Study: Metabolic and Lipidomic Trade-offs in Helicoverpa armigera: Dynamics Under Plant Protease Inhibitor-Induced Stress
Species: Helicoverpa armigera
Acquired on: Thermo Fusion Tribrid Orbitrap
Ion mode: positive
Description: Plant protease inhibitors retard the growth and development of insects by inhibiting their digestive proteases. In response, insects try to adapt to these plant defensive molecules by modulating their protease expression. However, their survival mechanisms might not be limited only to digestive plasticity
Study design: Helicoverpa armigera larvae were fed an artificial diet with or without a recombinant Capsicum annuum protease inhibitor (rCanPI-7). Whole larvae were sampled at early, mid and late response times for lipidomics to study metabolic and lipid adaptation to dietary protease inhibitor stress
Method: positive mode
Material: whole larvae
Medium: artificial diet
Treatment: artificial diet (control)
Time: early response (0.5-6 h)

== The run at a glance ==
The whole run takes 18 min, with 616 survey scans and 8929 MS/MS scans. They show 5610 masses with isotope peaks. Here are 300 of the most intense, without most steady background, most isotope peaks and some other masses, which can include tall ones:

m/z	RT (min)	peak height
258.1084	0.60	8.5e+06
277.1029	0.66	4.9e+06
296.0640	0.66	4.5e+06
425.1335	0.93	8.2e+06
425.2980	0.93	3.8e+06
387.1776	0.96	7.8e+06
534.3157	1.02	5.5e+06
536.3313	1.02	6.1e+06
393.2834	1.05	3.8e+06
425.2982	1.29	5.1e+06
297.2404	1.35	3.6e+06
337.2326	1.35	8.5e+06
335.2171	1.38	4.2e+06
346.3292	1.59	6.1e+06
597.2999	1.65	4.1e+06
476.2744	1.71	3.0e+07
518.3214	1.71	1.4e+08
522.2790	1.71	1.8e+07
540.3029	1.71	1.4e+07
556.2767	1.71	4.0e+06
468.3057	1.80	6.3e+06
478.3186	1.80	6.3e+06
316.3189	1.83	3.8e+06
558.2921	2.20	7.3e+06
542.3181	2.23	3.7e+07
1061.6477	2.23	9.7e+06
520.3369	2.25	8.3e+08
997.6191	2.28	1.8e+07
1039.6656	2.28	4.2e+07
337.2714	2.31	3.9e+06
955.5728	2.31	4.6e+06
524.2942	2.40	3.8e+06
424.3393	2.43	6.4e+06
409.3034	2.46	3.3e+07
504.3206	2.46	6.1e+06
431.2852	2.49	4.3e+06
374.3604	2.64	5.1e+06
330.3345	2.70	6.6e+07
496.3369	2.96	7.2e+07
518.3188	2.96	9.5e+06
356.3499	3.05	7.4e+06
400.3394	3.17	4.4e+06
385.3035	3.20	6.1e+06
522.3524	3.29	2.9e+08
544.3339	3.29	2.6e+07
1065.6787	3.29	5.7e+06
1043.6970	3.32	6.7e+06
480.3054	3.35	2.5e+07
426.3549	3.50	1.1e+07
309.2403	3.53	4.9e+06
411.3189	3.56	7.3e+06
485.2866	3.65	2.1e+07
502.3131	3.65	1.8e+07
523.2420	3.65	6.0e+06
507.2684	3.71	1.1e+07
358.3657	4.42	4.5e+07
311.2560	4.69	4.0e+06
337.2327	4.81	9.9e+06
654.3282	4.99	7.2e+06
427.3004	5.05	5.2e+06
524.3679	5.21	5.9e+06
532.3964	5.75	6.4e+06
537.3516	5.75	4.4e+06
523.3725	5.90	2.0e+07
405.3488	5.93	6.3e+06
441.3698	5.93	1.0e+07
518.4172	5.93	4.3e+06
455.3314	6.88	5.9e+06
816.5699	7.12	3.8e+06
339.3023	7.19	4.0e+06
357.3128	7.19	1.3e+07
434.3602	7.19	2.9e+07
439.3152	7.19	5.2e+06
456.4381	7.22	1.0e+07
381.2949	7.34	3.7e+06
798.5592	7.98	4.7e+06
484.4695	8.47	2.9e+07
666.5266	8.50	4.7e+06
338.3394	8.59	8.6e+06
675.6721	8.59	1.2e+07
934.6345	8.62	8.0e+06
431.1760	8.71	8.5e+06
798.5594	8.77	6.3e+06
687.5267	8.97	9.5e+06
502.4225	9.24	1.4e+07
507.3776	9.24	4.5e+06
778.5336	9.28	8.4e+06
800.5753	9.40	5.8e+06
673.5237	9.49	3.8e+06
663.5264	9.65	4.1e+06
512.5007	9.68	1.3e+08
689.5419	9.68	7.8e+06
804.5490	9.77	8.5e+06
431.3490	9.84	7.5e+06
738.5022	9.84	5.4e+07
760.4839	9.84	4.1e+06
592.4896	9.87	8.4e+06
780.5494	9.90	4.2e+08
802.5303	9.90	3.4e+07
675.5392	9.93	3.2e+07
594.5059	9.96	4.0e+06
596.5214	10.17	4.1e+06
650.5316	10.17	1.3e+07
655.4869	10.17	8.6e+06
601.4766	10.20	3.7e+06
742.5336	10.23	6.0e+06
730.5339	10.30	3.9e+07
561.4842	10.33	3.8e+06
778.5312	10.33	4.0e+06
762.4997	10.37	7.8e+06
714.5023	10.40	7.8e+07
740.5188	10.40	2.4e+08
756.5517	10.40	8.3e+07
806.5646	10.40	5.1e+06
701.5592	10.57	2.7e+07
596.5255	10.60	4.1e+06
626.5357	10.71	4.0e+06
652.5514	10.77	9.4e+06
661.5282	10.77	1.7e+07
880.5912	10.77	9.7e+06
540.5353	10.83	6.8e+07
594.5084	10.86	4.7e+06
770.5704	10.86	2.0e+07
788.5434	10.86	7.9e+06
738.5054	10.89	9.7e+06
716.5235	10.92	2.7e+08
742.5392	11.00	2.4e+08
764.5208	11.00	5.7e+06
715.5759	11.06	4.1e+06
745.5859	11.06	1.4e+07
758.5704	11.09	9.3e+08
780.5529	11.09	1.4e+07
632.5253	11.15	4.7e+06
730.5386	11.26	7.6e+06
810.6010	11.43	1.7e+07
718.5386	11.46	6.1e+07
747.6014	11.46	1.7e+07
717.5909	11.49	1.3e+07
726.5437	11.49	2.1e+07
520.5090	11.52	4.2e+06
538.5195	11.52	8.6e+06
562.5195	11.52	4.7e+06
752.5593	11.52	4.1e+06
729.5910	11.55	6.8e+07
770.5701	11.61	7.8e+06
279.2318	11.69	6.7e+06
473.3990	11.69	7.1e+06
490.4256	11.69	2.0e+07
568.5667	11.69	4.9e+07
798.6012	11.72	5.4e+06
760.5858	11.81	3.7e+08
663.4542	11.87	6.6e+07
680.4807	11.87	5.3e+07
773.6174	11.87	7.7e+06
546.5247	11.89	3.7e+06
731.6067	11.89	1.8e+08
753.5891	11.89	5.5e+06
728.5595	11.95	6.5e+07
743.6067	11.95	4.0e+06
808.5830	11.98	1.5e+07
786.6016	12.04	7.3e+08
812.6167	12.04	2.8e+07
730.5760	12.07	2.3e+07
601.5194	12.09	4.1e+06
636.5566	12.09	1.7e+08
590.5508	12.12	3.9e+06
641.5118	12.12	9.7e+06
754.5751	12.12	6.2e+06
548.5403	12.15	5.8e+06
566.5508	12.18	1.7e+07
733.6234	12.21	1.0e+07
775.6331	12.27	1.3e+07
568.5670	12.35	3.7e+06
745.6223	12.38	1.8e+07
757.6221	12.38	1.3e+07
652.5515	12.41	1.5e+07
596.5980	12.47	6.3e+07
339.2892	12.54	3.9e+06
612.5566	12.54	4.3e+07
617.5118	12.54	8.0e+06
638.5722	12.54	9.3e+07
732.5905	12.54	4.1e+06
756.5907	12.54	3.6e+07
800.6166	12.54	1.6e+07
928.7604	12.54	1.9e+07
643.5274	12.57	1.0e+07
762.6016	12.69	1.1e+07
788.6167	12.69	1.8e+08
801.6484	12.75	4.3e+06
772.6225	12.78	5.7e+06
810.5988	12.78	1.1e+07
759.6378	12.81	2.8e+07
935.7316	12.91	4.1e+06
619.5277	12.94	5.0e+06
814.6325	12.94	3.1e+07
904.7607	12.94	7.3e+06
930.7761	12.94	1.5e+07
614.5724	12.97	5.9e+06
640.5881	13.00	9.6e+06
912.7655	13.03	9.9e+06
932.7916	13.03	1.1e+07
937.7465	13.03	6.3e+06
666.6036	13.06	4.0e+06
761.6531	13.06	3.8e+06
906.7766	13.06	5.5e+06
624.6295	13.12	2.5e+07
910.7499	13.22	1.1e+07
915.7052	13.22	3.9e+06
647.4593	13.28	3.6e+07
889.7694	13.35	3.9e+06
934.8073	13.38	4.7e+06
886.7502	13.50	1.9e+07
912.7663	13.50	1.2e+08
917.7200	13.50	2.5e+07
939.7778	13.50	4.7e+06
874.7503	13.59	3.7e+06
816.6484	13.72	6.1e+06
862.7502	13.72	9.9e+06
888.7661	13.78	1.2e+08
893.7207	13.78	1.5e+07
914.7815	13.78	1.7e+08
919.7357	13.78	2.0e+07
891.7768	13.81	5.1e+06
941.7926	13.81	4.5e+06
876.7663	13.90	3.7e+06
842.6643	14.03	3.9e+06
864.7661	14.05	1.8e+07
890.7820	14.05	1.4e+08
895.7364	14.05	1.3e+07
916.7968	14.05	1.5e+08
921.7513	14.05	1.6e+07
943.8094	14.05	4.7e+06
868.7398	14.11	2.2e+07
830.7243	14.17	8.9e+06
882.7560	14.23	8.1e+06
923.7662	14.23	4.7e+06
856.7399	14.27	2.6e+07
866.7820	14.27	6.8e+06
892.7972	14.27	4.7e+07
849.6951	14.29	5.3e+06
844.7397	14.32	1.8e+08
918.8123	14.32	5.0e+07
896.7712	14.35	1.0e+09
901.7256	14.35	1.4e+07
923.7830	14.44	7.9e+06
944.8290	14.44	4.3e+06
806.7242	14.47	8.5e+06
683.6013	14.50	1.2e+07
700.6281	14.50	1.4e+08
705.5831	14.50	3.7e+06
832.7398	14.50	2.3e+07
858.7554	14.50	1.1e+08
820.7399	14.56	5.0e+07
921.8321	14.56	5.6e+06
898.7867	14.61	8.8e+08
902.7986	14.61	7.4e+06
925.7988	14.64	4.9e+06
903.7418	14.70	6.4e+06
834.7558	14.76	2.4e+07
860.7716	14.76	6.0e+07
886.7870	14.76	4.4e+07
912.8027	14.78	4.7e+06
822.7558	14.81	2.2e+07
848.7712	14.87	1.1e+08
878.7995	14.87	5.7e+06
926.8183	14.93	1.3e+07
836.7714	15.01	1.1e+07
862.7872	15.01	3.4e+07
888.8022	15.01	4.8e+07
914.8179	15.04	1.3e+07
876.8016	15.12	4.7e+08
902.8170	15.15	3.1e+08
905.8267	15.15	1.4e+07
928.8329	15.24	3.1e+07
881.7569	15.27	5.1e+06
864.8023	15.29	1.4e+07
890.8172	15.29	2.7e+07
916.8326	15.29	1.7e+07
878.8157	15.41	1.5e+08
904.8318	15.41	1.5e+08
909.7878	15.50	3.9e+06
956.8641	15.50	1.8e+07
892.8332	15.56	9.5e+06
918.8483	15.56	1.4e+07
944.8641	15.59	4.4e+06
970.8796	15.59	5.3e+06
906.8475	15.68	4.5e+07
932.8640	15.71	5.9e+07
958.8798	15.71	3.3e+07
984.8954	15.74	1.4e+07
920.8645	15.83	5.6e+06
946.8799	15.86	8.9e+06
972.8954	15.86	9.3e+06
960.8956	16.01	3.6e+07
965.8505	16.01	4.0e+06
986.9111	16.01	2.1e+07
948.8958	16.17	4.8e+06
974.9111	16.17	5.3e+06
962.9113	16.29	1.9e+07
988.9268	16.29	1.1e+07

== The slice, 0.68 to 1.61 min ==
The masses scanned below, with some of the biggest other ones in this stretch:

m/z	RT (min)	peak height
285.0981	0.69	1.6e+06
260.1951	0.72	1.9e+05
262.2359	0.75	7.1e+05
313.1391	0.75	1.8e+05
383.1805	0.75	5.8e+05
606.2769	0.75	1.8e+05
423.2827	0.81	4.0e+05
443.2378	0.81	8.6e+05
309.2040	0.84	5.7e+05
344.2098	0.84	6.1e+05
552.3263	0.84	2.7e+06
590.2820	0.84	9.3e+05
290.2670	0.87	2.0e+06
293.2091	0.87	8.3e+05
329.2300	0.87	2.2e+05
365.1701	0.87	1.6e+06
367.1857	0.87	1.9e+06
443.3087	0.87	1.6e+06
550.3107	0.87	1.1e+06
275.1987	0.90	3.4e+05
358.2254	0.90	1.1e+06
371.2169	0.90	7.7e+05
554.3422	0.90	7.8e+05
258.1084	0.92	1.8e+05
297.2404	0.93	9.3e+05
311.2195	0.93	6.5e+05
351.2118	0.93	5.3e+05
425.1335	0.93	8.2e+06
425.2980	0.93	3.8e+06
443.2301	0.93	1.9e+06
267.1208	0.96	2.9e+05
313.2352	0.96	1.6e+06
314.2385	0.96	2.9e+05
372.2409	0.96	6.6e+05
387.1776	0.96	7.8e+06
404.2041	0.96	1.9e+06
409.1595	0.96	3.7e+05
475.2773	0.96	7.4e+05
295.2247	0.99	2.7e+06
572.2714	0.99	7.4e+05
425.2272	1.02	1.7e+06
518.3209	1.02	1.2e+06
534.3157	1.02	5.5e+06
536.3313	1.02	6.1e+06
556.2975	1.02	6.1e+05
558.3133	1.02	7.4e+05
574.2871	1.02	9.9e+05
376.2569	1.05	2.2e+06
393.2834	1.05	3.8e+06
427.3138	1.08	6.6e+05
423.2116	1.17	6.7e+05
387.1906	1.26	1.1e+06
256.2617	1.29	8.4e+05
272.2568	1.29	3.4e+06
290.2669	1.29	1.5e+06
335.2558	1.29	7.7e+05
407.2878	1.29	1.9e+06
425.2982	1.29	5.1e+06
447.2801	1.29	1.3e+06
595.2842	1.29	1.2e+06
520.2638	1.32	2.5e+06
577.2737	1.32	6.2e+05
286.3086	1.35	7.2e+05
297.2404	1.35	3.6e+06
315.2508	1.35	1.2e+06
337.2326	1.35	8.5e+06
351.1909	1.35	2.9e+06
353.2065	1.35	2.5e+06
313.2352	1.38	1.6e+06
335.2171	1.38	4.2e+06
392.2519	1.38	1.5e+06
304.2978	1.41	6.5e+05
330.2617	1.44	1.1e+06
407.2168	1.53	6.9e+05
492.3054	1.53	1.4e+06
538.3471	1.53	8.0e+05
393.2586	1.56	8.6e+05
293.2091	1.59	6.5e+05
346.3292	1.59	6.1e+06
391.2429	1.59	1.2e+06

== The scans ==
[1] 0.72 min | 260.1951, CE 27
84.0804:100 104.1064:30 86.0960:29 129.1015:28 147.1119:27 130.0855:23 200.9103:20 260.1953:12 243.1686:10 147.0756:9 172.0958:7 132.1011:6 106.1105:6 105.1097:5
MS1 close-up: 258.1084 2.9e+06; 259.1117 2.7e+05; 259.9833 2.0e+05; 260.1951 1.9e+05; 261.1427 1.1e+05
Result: Likely formula C12H25N3O3 ([M+H]+, ion C12H26N3O3+). Estimated probability 0.91. Likely class: Carboxylic acids and derivatives. The spectrum may be mixed.
Possible structures for C12H25N3O3 [M+H]+ (probability): isoleucyl-lysine, CCC(C)C(N)C(=O)NC(CCCCN)C(=O)O (0.20) | leucyllysine, CC(C)CC(N)C(=O)NC(CCCCN)C(=O)O (0.12) | other (0.68)
Peak assignments: 84.0804 C5H10N+ | 86.0960 C5H12N+ | 104.1064 C5H14NO+ | 129.1015 C6H13N2O+ | 130.0855 C6H12NO2+ | 132.1011 C6H14NO2+ | 147.0756 C5H11N2O3+ | 147.1119 C6H15N2O2+ | 172.0958 C8H14NO3+ | 243.1686 C12H23N2O3+ | 260.1953 precursor

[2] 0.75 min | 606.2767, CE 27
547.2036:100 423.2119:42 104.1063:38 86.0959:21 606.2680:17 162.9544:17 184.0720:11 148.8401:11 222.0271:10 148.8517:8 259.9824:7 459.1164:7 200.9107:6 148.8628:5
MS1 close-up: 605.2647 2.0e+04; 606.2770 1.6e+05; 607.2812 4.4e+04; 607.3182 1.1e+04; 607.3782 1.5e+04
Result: A weak lead: PC 18:1;O2, C26H50NO10P, [M+K]+. Another ion of the same compound would help confirm this. Estimated probability 0.53.
Peak assignments: 86.0959 C5H12N+ | 104.1063 C5H14NO+ | 162.9544 C2H5KO4P+ | 222.0271 C5H14KNO4P+ | 547.2036 C23H41KO10P+

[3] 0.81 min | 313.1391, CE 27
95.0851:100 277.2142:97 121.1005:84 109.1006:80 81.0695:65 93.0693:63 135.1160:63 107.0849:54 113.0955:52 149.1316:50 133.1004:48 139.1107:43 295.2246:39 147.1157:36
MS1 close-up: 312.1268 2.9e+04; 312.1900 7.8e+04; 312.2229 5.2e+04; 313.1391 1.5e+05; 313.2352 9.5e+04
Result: By mass alone: 149.1316 C11H17+, 135.1160 C10H15+, 133.1004 C10H13+, 121.1005 C9H13+, 109.1006 C8H13+, 107.0849 C8H11+, 95.0851 C7H11+, 93.0693 C7H9+, 81.0695 C6H9+. The spectrum may be mixed.

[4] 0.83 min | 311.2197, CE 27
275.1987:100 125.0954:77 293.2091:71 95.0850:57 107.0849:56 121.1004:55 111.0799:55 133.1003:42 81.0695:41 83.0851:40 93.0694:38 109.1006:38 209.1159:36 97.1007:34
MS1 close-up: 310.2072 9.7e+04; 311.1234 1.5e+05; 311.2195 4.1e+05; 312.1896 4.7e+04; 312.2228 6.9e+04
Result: Composition C18H31O4+; not identified further. Estimated probability 1.00. Likely class: Fatty Acyls.
Peak assignments: 81.0695 C6H9+ | 83.0851 C6H11+ | 93.0694 C7H9+ | 95.0850 C7H11+ | 97.1007 C7H13+ | 107.0849 C8H11+ | 109.1006 C8H13+ | 111.0799 C7H11O+ | 121.1004 C9H13+ | 125.0954 C8H13O+ | 133.1003 C10H13+ | 209.1159 C12H17O3+ | 275.1987 C18H27O2+ | 293.2091 C18H29O3+

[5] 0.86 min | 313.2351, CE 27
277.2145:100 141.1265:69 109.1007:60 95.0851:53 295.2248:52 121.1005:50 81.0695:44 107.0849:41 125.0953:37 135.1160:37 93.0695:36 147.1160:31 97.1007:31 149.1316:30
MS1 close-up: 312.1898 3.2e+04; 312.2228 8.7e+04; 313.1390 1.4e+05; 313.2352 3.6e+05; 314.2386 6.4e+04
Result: Composition C18H33O4+; not identified further. Another ion of the same compound would help confirm this. Estimated probability 0.92.
Peak assignments: 81.0695 C6H9+ | 93.0695 C7H9+ | 95.0851 C7H11+ | 97.1007 C7H13+ | 107.0849 C8H11+ | 109.1007 C8H13+ | 121.1005 C9H13+ | 125.0953 C8H13O+ | 135.1160 C10H15+ | 141.1265 C9H17O+ | 147.1160 C11H15+ | 149.1316 C11H17+ | 277.2145 C18H29O2+ | 295.2248 C18H31O3+

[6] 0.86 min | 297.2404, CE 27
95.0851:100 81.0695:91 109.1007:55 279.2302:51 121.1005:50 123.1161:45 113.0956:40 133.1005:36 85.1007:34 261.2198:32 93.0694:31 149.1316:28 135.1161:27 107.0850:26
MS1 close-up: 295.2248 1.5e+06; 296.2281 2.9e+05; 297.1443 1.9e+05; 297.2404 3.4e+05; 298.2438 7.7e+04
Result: Composition C18H33O3+; not identified further. Estimated probability 1.00.
Peak assignments: 81.0695 C6H9+ | 85.1007 C6H13+ | 93.0694 C7H9+ | 95.0851 C7H11+ | 107.0850 C8H11+ | 109.1007 C8H13+ | 113.0956 C7H13O+ | 121.1005 C9H13+ | 123.1161 C9H15+ | 133.1005 C10H13+ | 135.1161 C10H15+ | 149.1316 C11H17+ | 261.2198 C18H29O+ | 279.2302 C18H31O2+

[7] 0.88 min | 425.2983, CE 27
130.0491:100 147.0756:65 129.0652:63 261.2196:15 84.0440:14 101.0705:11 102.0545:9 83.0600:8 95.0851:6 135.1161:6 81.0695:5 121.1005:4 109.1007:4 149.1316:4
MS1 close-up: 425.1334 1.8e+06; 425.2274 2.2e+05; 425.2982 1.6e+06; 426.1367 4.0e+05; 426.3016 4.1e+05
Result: Likely formula C23H40N2O5 ([M+H]+, ion C23H41N2O5+). Estimated probability 0.90. Likely class: Carboxylic acids and derivatives.
Peak assignments: 81.0695 C6H9+ | 83.0600 C4H7N2+ | 84.0440 C4H6NO+ | 95.0851 C7H11+ | 101.0705 C4H9N2O+ | 102.0545 C4H8NO2+ | 121.1005 C9H13+ | 129.0652 C5H9N2O2+ | 130.0491 C5H8NO3+ | 135.1161 C10H15+ | 147.0756 C5H11N2O3+ | 261.2196 C18H29O+

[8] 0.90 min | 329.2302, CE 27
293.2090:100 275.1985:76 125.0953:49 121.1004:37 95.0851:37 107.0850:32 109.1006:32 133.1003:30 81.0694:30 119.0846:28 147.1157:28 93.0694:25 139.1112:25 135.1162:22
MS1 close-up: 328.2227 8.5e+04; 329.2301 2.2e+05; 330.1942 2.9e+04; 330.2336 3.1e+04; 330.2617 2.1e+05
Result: Composition C18H33O5+; not identified further. Estimated probability 0.99.
Peak assignments: 81.0694 C6H9+ | 93.0694 C7H9+ | 95.0851 C7H11+ | 107.0850 C8H11+ | 109.1006 C8H13+ | 119.0846 C9H11+ | 121.1004 C9H13+ | 125.0953 C8H13O+ | 133.1003 C10H13+ | 135.1162 C10H15+ | 139.1112 C9H15O+ | 147.1157 C11H15+ | 275.1985 C18H27O2+ | 293.2090 C18H29O3+

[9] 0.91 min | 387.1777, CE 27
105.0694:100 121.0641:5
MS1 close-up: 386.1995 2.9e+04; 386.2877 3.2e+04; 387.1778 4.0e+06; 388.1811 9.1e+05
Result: [M+H]+ of C22H26O6; best candidate, uncertain: Cc1ccc(C2OC3COC(c4ccc(C)cc4)OC3C(C(O)CO)O2)cc1. Estimated probability 0.66.
Possible structures for C22H26O6 [M+H]+ (probability): Cc1ccc(C2OC3COC(c4ccc(C)cc4)OC3C(C(O)CO)O2)cc1 (0.66) | Cc1ccccc1C1OC2COC(c3ccccc3C)OC2C(C(O)CO)O1 (0.03) | other (0.31)
Peak assignments: 105.0694 C8H9+ | 121.0641 C8H9O+

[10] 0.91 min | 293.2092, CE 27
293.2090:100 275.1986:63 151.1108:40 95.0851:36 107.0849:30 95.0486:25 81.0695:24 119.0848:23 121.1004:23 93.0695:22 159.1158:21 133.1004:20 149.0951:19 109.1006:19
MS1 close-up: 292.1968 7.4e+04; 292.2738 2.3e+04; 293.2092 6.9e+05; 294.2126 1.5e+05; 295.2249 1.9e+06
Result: Comes out with scan 4, and the two masses fit one molecule, C18H30O4, as [M+H]+ there and [M+H-H2O]+ here. That would make the ion C18H29O3+.
Peak assignments: 81.0695 C6H9+ | 93.0695 C7H9+ | 95.0486 C6H7O+ | 95.0851 C7H11+ | 107.0849 C8H11+ | 109.1006 C8H13+ | 119.0848 C9H11+ | 121.1004 C9H13+ | 133.1004 C10H13+ | 149.0951 C10H13O+ | 151.1108 C10H15O+ | 159.1158 C12H15+ | 275.1986 C18H27O2+ | 293.2090 precursor

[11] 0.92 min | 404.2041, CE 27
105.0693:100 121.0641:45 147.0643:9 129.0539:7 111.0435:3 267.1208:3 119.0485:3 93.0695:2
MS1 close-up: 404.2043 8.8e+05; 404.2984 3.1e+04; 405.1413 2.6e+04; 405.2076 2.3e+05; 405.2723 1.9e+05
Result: Appears at about the same time as scan 9, and together they fit one molecule, C22H26O6, as [M+H]+ there and [M+NH4]+ here. The ion is then C22H30NO6+.
Possible structures for C22H26O6 [M+NH4]+ (probability): Cc1ccc(C2OC3COC(c4ccc(C)cc4)OC3C(C(O)CO)O2)cc1 (0.47) | Cc1ccc(C2OCC(C(O)C(O)C3COC(c4ccc(C)cc4)O3)O2)cc1 (0.09) | Cc1ccccc1C1OC2COC(c3ccccc3C)OC2C(C(O)CO)O1 (0.04) | Cc1ccc(C2OCC(C3OC(c4ccc(C)cc4)OC3C(O)CO)O2)cc1 (0.03) | other (0.37)
Peak assignments: 105.0693 C8H9+ | 121.0641 C8H9O+ | 129.0539 C6H9O3+ | 147.0643 C6H11O4+

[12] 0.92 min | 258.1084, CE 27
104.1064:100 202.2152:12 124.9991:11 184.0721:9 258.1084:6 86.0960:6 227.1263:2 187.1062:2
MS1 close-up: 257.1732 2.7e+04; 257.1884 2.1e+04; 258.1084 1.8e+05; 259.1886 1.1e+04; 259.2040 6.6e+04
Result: Composition C8H21NO6P+; not identified further. Estimated probability 1.00. Likely class: Glycerophospholipids.
Peak assignments: 86.0960 C5H12N+ | 104.1064 C5H14NO+ | 124.9991 C2H6O4P+ | 184.0721 C5H15NO4P+ | 258.1084 precursor

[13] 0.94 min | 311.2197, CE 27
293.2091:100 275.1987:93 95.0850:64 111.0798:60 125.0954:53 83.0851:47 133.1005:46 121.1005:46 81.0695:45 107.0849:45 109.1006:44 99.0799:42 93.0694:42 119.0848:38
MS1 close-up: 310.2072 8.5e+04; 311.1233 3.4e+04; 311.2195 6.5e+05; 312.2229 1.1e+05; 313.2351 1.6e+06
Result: Appears at about the same time as scan 8, and the two masses fit one molecule, C18H32O5, as [M+H]+ there and [M+H-H2O]+ here. The ion is then C18H31O4+.
Peak assignments: 81.0695 C6H9+ | 83.0851 C6H11+ | 93.0694 C7H9+ | 95.0850 C7H11+ | 99.0799 C6H11O+ | 107.0849 C8H11+ | 109.1006 C8H13+ | 111.0798 C7H11O+ | 119.0848 C9H11+ | 121.1005 C9H13+ | 125.0954 C8H13O+ | 133.1005 C10H13+ | 275.1987 C18H27O2+ | 293.2091 C18H29O3+

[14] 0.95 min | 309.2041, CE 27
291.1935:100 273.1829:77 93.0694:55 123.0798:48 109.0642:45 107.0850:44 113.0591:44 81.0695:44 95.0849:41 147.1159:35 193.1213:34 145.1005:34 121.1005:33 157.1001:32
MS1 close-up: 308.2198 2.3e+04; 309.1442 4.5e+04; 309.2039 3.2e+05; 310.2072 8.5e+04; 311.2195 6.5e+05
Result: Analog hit: FA 18:2;O3 | [M+H-2H2O]+ | delta +15.9949 | +O. That gives C18H29O4+. Most simply an extra oxygen (hydroxylated or oxidized form), position undetermined. Treat the relationship as a lead only.
Peak assignments: 81.0695 C6H9+ | 93.0694 C7H9+ | 95.0849 C7H11+ | 107.0850 C8H11+ | 109.0642 C7H9O+ | 113.0591 C6H9O2+ | 121.1005 C9H13+ | 123.0798 C8H11O+ | 145.1005 C11H13+ | 147.1159 C11H15+ | 273.1829 C18H25O2+ | 291.1935 C18H27O3+

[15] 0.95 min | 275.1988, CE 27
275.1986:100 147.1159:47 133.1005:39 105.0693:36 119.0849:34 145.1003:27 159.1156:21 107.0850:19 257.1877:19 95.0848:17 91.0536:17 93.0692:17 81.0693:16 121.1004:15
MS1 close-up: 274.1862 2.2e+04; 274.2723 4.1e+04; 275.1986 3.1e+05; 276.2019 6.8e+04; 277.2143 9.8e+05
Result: Appears at about the same time as scan 4, and the two masses fit one molecule, C18H30O4, as [M+H]+ there and [M+H-2H2O]+ here. The ion is then C18H27O2+.
Peak assignments: 81.0693 C6H9+ | 91.0536 C7H7+ | 93.0692 C7H9+ | 95.0848 C7H11+ | 105.0693 C8H9+ | 107.0850 C8H11+ | 119.0849 C9H11+ | 121.1004 C9H13+ | 133.1005 C10H13+ | 145.1003 C11H13+ | 147.1159 C11H15+ | 159.1156 C12H15+ | 257.1877 C18H25O+ | 275.1986 precursor

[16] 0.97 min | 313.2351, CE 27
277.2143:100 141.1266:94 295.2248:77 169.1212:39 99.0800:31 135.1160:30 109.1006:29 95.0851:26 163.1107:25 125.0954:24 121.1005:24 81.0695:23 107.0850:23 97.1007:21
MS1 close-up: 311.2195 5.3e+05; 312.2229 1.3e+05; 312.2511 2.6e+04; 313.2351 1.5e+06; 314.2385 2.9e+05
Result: Composition C18H33O4+; not identified further. Estimated probability 1.00.
Peak assignments: 81.0695 C6H9+ | 95.0851 C7H11+ | 97.1007 C7H13+ | 99.0800 C6H11O+ | 107.0850 C8H11+ | 109.1006 C8H13+ | 121.1005 C9H13+ | 125.0954 C8H13O+ | 135.1160 C10H15+ | 141.1266 C9H17O+ | 163.1107 C11H15O+ | 169.1212 C10H17O2+ | 277.2143 C18H29O2+ | 295.2248 C18H31O3+

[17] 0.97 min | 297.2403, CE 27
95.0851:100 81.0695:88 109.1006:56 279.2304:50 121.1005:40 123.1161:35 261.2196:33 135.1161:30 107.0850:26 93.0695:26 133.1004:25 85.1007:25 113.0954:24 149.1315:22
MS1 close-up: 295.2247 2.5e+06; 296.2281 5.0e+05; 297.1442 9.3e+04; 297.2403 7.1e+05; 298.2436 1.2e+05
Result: Composition C18H33O3+; not identified further. Estimated probability 1.00.
Peak assignments: 81.0695 C6H9+ | 85.1007 C6H13+ | 93.0695 C7H9+ | 95.0851 C7H11+ | 107.0850 C8H11+ | 109.1006 C8H13+ | 113.0954 C7H13O+ | 121.1005 C9H13+ | 123.1161 C9H15+ | 133.1004 C10H13+ | 135.1161 C10H15+ | 149.1315 C11H17+ | 261.2196 C18H29O+ | 279.2304 C18H31O2+

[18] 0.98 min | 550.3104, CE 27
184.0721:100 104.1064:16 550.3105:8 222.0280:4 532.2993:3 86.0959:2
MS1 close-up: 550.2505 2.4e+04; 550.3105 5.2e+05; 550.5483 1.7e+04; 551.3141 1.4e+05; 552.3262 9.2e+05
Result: Composition C26H49NO9P+; not identified further. Estimated probability 0.93. Likely class: Glycerophospholipids.
Peak assignments: 104.1064 C5H14NO+ | 184.0721 C5H15NO4P+ | 550.3105 precursor

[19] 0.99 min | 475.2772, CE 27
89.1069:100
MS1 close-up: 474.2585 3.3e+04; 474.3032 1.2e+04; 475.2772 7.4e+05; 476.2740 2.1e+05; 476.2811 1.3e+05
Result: Tentative composition C24H40N2NaO6+. Another ion of the same compound would help confirm this. Estimated probability 0.62.
Peak assignments: 89.1069 C4H13N2+

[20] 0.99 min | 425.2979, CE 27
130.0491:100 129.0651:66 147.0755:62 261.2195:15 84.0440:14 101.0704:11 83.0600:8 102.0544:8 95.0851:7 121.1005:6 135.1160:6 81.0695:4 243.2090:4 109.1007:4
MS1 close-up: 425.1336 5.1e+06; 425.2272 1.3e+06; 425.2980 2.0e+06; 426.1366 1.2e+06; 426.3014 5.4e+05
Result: Likely formula C23H40N2O5 ([M+H]+, ion C23H41N2O5+). Estimated probability 0.90. Likely class: Carboxylic acids and derivatives.
Peak assignments: 81.0695 C6H9+ | 83.0600 C4H7N2+ | 84.0440 C4H6NO+ | 95.0851 C7H11+ | 101.0704 C4H9N2O+ | 102.0544 C4H8NO2+ | 121.1005 C9H13+ | 129.0651 C5H9N2O2+ | 130.0491 C5H8NO3+ | 135.1160 C10H15+ | 147.0755 C5H11N2O3+ | 261.2195 C18H29O+

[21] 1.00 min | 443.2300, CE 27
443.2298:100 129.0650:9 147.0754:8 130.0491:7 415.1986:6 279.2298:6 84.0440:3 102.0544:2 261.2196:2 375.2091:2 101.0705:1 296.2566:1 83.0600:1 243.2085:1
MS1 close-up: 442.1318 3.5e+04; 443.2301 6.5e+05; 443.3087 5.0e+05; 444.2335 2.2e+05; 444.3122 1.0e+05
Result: Neutral losses: C2H4 to 415.1986. By mass alone: 130.0491 C5H8NO3+, 102.0544 C4H8NO2+, 101.0705 C4H9N2O+, 84.0440 C4H6NO+, 83.0600 C4H7N2+. Ranked ion formulas (unconfirmed): C23H31N4O5+, score 0.10.

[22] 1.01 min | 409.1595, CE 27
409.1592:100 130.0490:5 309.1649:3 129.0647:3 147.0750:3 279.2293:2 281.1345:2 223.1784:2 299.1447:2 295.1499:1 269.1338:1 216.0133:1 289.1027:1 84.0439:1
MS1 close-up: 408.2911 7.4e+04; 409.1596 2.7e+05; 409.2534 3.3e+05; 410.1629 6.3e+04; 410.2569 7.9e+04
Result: Elutes with scan 9, and the two masses fit one molecule, C22H26O6, as [M+H]+ there and [M+Na]+ here. That would make the ion C22H26NaO6+.

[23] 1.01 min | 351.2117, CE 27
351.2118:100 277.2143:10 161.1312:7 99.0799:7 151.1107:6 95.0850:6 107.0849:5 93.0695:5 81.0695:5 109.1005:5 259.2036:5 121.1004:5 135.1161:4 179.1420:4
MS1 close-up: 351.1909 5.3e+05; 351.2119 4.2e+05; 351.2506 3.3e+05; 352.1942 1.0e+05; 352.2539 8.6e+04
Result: Elutes with scan 8, and together they fit one molecule, C18H32O5, as [M+H]+ there and [M+Na]+ here. From this scan alone: By mass alone: 135.1161 C10H15+, 121.1004 C9H13+, 109.1005 C8H13+, 107.0849 C8H11+, 95.0850 C7H11+, 93.0695 C7H9+, 81.0695 C6H9+. Ranked ion formulas (unconfirmed): C18H32NaO5+, score 0.17. The spectrum may be mixed.

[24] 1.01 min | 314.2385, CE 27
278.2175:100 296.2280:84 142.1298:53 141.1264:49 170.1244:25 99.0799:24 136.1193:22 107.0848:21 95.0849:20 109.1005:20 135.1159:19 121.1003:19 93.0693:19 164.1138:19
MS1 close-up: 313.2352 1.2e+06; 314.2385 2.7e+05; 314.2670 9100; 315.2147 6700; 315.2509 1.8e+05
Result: Tentative composition C18H33O4+. The selected precursor is its M+1 isotope peak.

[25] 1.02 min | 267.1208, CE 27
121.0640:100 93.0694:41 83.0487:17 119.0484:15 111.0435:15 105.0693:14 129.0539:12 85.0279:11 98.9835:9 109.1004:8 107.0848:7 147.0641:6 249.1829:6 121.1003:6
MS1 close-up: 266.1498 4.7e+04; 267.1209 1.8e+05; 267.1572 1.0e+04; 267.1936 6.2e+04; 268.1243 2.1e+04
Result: Composition C14H19O5+; not identified further. Estimated probability 0.97.
Peak assignments: 83.0487 C5H7O+ | 85.0279 C4H5O2+ | 93.0694 C7H9+ | 105.0693 C8H9+ | 107.0848 C8H11+ | 109.1004 C8H13+ | 111.0435 C6H7O2+ | 119.0484 C8H7O+ | 121.0640 C8H9O+ | 121.1003 C9H13+ | 129.0539 C6H9O3+ | 147.0641 C6H11O4+

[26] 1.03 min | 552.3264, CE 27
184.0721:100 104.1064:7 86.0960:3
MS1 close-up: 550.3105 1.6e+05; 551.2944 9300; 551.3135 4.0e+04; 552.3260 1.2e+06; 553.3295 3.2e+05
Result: A weak lead: PC 18:1;O, C26H50NO9P, [M+H]+. Estimated probability 0.70.
Peak assignments: 104.1064 C5H14NO+ | 184.0721 C5H15NO4P+

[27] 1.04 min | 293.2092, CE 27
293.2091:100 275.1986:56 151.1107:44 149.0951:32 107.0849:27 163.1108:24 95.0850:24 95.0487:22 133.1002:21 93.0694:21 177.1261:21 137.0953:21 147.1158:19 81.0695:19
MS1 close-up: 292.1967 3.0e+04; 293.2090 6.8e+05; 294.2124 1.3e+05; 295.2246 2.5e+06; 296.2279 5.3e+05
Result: This mass peaks at the same time as that of scan 4, and the two masses fit one molecule, C18H30O4, as [M+H]+ there and [M+H-H2O]+ here. So this ion is probably C18H29O3+.
Peak assignments: 81.0695 C6H9+ | 93.0694 C7H9+ | 95.0487 C6H7O+ | 95.0850 C7H11+ | 107.0849 C8H11+ | 133.1002 C10H13+ | 137.0953 C9H13O+ | 147.1158 C11H15+ | 149.0951 C10H13O+ | 151.1107 C10H15O+ | 163.1108 C11H15O+ | 177.1261 C12H17O+ | 275.1986 C18H27O2+ | 293.2091 precursor

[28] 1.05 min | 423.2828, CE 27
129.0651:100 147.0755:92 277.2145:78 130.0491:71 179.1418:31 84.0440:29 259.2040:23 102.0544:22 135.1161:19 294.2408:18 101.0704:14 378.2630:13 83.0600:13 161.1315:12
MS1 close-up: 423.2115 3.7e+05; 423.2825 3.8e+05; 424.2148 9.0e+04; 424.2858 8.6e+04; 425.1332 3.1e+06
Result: Likely formula C21H40N2O5 ([M+Na]+, ion C21H40N2NaO5+). Another ion of the same compound would help confirm this. Estimated probability 0.77. The spectrum may be mixed.
Peak assignments: 83.0600 C4H7N2+ | 84.0440 C4H6NO+ | 101.0704 C4H9N2O+ | 102.0544 C4H8NO2+ | 129.0651 C5H9N2O2+ | 130.0491 C5H8NO3+ | 135.1161 C10H15+ | 147.0755 C5H11N2O3+ | 161.1315 C12H17+ | 179.1418 C12H19O+

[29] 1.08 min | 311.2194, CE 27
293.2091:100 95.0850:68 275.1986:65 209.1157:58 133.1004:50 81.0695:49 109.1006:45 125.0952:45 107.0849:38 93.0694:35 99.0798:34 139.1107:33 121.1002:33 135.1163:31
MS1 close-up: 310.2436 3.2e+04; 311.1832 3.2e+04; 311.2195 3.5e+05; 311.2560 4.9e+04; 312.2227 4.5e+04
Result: Elutes with scan 8, and the two masses fit one molecule, C18H32O5, as [M+H]+ there and [M+H-H2O]+ here. That would make the ion C18H31O4+.
Peak assignments: 81.0695 C6H9+ | 93.0694 C7H9+ | 95.0850 C7H11+ | 99.0798 C6H11O+ | 107.0849 C8H11+ | 109.1006 C8H13+ | 121.1002 C9H13+ | 125.0952 C8H13O+ | 133.1004 C10H13+ | 135.1163 C10H15+ | 139.1107 C9H15O+ | 209.1157 C12H17O3+ | 275.1986 C18H27O2+ | 293.2091 C18H29O3+

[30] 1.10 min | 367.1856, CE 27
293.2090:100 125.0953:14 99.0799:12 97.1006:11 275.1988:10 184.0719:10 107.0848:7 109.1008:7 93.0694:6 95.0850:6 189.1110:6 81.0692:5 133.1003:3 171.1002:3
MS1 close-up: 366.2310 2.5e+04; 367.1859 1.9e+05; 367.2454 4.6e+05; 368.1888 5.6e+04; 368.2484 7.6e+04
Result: This mass peaks at the same time as that of scan 8, and the two masses fit one molecule, C18H32O5, as [M+H]+ there and [M+K]+ here. From this scan alone: By mass alone: 109.1008 C8H13+, 107.0848 C8H11+, 97.1006 C7H13+, 95.0850 C7H11+, 93.0694 C7H9+. The spectrum may be mixed.

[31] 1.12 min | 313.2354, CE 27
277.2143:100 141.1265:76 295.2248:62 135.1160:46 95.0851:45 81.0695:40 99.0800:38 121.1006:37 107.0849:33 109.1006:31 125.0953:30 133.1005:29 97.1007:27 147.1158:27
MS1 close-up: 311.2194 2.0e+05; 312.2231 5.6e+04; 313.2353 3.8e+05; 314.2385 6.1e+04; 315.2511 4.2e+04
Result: Composition C18H33O4+; not identified further. Estimated probability 1.00.
Peak assignments: 81.0695 C6H9+ | 95.0851 C7H11+ | 97.1007 C7H13+ | 99.0800 C6H11O+ | 107.0849 C8H11+ | 109.1006 C8H13+ | 121.1006 C9H13+ | 125.0953 C8H13O+ | 133.1005 C10H13+ | 135.1160 C10H15+ | 141.1265 C9H17O+ | 147.1158 C11H15+ | 277.2143 C18H29O2+ | 295.2248 C18H31O3+

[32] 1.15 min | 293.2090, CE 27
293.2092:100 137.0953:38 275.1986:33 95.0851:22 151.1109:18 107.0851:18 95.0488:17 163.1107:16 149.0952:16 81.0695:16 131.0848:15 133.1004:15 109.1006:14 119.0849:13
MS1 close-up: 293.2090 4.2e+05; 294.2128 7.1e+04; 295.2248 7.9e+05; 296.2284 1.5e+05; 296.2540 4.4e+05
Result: This mass peaks at the same time as that of scan 4, and together they fit one molecule, C18H30O4, as [M+H]+ there and [M+H-H2O]+ here. So this ion is probably C18H29O3+.
Peak assignments: 81.0695 C6H9+ | 95.0488 C6H7O+ | 95.0851 C7H11+ | 107.0851 C8H11+ | 109.1006 C8H13+ | 119.0849 C9H11+ | 131.0848 C10H11+ | 133.1004 C10H13+ | 137.0953 C9H13O+ | 149.0952 C10H13O+ | 151.1109 C10H15O+ | 163.1107 C11H15O+ | 275.1986 C18H27O2+ | 293.2092 precursor

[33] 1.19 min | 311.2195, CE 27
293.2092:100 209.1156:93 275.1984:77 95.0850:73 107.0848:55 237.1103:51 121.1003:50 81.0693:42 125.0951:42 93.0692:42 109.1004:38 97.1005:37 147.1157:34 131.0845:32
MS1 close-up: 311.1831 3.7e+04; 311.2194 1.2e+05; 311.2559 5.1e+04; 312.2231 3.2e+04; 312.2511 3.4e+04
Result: This mass peaks at the same time as that of scan 8, and the two masses fit one molecule, C18H32O5, as [M+H]+ there and [M+H-H2O]+ here. That would make the ion C18H31O4+.
Peak assignments: 81.0693 C6H9+ | 93.0692 C7H9+ | 95.0850 C7H11+ | 97.1005 C7H13+ | 107.0848 C8H11+ | 109.1004 C8H13+ | 121.1003 C9H13+ | 125.0951 C8H13O+ | 131.0845 C10H11+ | 147.1157 C11H15+ | 209.1156 C12H17O3+ | 275.1984 C18H27O2+ | 293.2092 C18H29O3+

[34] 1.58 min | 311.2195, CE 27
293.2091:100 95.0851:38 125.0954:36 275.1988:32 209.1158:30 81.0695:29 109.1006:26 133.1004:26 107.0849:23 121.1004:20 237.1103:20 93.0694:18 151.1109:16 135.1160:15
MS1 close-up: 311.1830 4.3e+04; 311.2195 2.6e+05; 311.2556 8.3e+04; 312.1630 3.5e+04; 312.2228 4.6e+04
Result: This mass peaks at the same time as that of scan 8, and together they fit one molecule, C18H32O5, as [M+H]+ there and [M+H-H2O]+ here. So this ion is probably C18H31O4+.
Peak assignments: 81.0695 C6H9+ | 93.0694 C7H9+ | 95.0851 C7H11+ | 107.0849 C8H11+ | 109.1006 C8H13+ | 121.1004 C9H13+ | 125.0954 C8H13O+ | 133.1004 C10H13+ | 135.1160 C10H15+ | 151.1109 C10H15O+ | 209.1158 C12H17O3+ | 275.1988 C18H27O2+ | 293.2091 C18H29O3+

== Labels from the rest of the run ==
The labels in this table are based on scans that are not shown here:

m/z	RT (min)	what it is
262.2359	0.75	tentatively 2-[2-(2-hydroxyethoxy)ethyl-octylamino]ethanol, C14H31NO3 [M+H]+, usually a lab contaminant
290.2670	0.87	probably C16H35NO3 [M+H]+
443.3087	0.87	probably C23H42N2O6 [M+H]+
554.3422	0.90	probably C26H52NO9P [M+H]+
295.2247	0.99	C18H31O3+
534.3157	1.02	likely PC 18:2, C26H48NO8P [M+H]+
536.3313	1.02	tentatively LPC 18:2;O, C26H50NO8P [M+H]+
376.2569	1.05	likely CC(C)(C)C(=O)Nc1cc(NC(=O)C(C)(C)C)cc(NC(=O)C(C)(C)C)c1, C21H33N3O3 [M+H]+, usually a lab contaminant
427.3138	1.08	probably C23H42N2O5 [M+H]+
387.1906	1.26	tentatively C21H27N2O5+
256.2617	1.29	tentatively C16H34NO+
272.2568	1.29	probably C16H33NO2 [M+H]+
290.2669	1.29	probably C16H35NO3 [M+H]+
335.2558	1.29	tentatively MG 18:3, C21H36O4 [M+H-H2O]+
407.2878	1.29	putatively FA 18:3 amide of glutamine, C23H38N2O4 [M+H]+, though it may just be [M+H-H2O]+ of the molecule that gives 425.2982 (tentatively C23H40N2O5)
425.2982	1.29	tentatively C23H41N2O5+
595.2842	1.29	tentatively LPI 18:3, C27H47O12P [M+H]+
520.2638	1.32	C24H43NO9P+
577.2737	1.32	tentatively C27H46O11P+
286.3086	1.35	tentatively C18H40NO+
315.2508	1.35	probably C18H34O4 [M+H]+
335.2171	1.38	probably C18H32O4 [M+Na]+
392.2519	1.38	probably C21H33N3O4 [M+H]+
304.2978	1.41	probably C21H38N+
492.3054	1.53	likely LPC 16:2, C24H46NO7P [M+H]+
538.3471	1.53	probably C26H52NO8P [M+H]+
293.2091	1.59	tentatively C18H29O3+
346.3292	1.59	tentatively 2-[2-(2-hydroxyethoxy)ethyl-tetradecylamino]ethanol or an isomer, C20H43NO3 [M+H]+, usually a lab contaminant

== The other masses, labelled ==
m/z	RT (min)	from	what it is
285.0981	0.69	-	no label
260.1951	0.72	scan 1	probably C12H25N3O3 [M+H]+ (the spectrum may be mixed)
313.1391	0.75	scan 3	no label
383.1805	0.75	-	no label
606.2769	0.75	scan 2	tentatively PC 18:1;O2, C26H50NO10P [M+K]+
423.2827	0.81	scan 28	probably C21H40N2O5 [M+Na]+ (the spectrum may be mixed)
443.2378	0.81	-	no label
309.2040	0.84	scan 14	C18H29O4+
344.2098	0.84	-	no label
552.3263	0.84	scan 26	tentatively PC 18:1;O, C26H50NO9P [M+H]+
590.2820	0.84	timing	probably [M+K]+ of the molecule that gives 552.3263 (tentatively PC 18:1;O)
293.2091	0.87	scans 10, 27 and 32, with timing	probably [M+H-2H2O]+ of the molecule that gives 329.2300 (C18H32O5)
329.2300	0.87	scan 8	C18H33O5+, which with 351.2118, 367.1857, 311.2195, 293.2091 and 275.1987 fits [M+H]+ of C18H32O5
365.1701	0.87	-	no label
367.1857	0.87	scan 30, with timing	probably [M+K]+ of the molecule that gives 329.2300 (C18H32O5)
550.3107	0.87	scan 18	C26H49NO9P+
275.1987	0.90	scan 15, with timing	C18H27O2+, probably an in-source fragment of the molecule that gives 329.2300 (C18H32O5)
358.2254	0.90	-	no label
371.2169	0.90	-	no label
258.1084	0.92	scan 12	C8H21NO6P+
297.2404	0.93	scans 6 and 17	C18H33O3+
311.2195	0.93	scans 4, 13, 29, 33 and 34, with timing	probably [M+H-H2O]+ of the molecule that gives 329.2300 (C18H32O5)
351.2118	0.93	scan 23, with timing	probably [M+Na]+ of the molecule that gives 329.2300 (C18H32O5)
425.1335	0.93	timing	probably [M+K]+ of the molecule that gives 387.1776 (C22H26O6)
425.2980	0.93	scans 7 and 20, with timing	probably [M+H-H2O]+ of the molecule that gives 443.3087 (C23H42N2O6)
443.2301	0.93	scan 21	no label
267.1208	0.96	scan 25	C14H19O5+
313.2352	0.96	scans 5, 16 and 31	probably C18H33O4+
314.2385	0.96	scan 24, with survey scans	probably an isotope peak of 313.2352
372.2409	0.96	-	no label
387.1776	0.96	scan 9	tentatively Cc1ccc(C2OC3COC(c4ccc(C)cc4)OC3C(C(O)CO)O2)cc1, C22H26O6 [M+H]+
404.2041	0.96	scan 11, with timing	probably [M+NH4]+ of the molecule that gives 387.1776 (C22H26O6)
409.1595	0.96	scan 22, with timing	probably [M+Na]+ of the molecule that gives 387.1776 (C22H26O6)
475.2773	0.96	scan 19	tentatively C24H40N2NaO6+
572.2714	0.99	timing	probably [M+K]+ of the molecule that gives 534.3157 (likely PC 18:2)
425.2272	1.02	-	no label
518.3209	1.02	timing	probably [M+H-H2O]+ of the molecule that gives 536.3313 (tentatively LPC 18:2;O)
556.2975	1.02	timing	probably [M+Na]+ of the molecule that gives 534.3157 (likely PC 18:2)
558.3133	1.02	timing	probably [M+Na]+ of the molecule that gives 536.3313 (tentatively LPC 18:2;O)
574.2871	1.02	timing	probably [M+K]+ of the molecule that gives 536.3313 (tentatively LPC 18:2;O)
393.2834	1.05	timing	probably [M+NH4]+ of the molecule that gives 376.2569 (C21H33N3O3), usually a lab contaminant
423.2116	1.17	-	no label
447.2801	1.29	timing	probably [M+Na]+ of the molecule that gives 425.2982 (tentatively C23H40N2O5)
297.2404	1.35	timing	probably [M+H-H2O]+ of the molecule that gives 315.2508 (C18H34O4)
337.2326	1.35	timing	probably [M+Na]+ of the molecule that gives 315.2508 (C18H34O4)
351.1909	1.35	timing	probably [M+K]+ of the molecule that gives 335.2171 (C18H32O4)
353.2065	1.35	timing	probably [M+K]+ of the molecule that gives 315.2508 (C18H34O4)
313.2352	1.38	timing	probably [M+H]+ of the molecule that gives 335.2171 (C18H32O4)
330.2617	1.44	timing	probably [M+NH4]+ of the molecule that gives 335.2171 (C18H32O4)
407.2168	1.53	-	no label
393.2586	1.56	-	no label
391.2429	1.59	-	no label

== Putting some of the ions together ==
- At 0.84 min, 2 masses probably come from one molecule, tentatively PC 18:1;O (C26H50NO9P): 552.3263 [M+H]+ and 590.2820 [M+K]+.
- At 0.87 min, 2 masses probably come from one molecule, C23H42N2O6: 443.3087 [M+H]+ and 425.2980 [M+H-H2O]+.
- At 0.87 min, 6 masses probably come from one molecule, C18H32O5: 329.2300 [M+H]+, 351.2118 [M+Na]+, 367.1857 [M+K]+, 311.2195 [M+H-H2O]+, 293.2091 [M+H-2H2O]+ and 275.1987 fragment.
- At 0.96 min, 4 masses probably come from one molecule, tentatively Cc1ccc(C2OC3COC(c4ccc(C)cc4)OC3C(C(O)CO)O2)cc1 (C22H26O6): 387.1776 [M+H]+, 409.1595 [M+Na]+, 404.2041 [M+NH4]+ and 425.1335 [M+K]+.
- At 1.02 min, 3 masses probably come from one molecule, likely PC 18:2 (C26H48NO8P): 534.3157 [M+H]+, 556.2975 [M+Na]+ and 572.2714 [M+K]+.
- At 1.02 min, 4 masses probably come from one molecule, tentatively LPC 18:2;O (C26H50NO8P): 536.3313 [M+H]+, 558.3133 [M+Na]+, 574.2871 [M+K]+ and 518.3209 [M+H-H2O]+.
- At 1.05 min, 2 masses probably come from one molecule, likely CC(C)(C)C(=O)Nc1cc(NC(=O)C(C)(C)C)cc(NC(=O)C(C)(C)C)c1 (C21H33N3O3), usually a lab contaminant: 376.2569 [M+H]+ and 393.2834 [M+NH4]+.
- At 1.29 min, 2 masses probably come from one molecule, C23H40N2O5: 425.2982 [M+H]+ and 447.2801 [M+Na]+.
- At 1.35 min, 4 masses probably come from one molecule, C18H34O4: 315.2508 [M+H]+, 337.2326 [M+Na]+, 353.2065 [M+K]+ and 297.2404 [M+H-H2O]+.
- At 1.38 min, 4 masses probably come from one molecule, C18H32O4: 335.2171 [M+Na]+, 313.2352 [M+H]+, 330.2617 [M+NH4]+ and 351.1909 [M+K]+.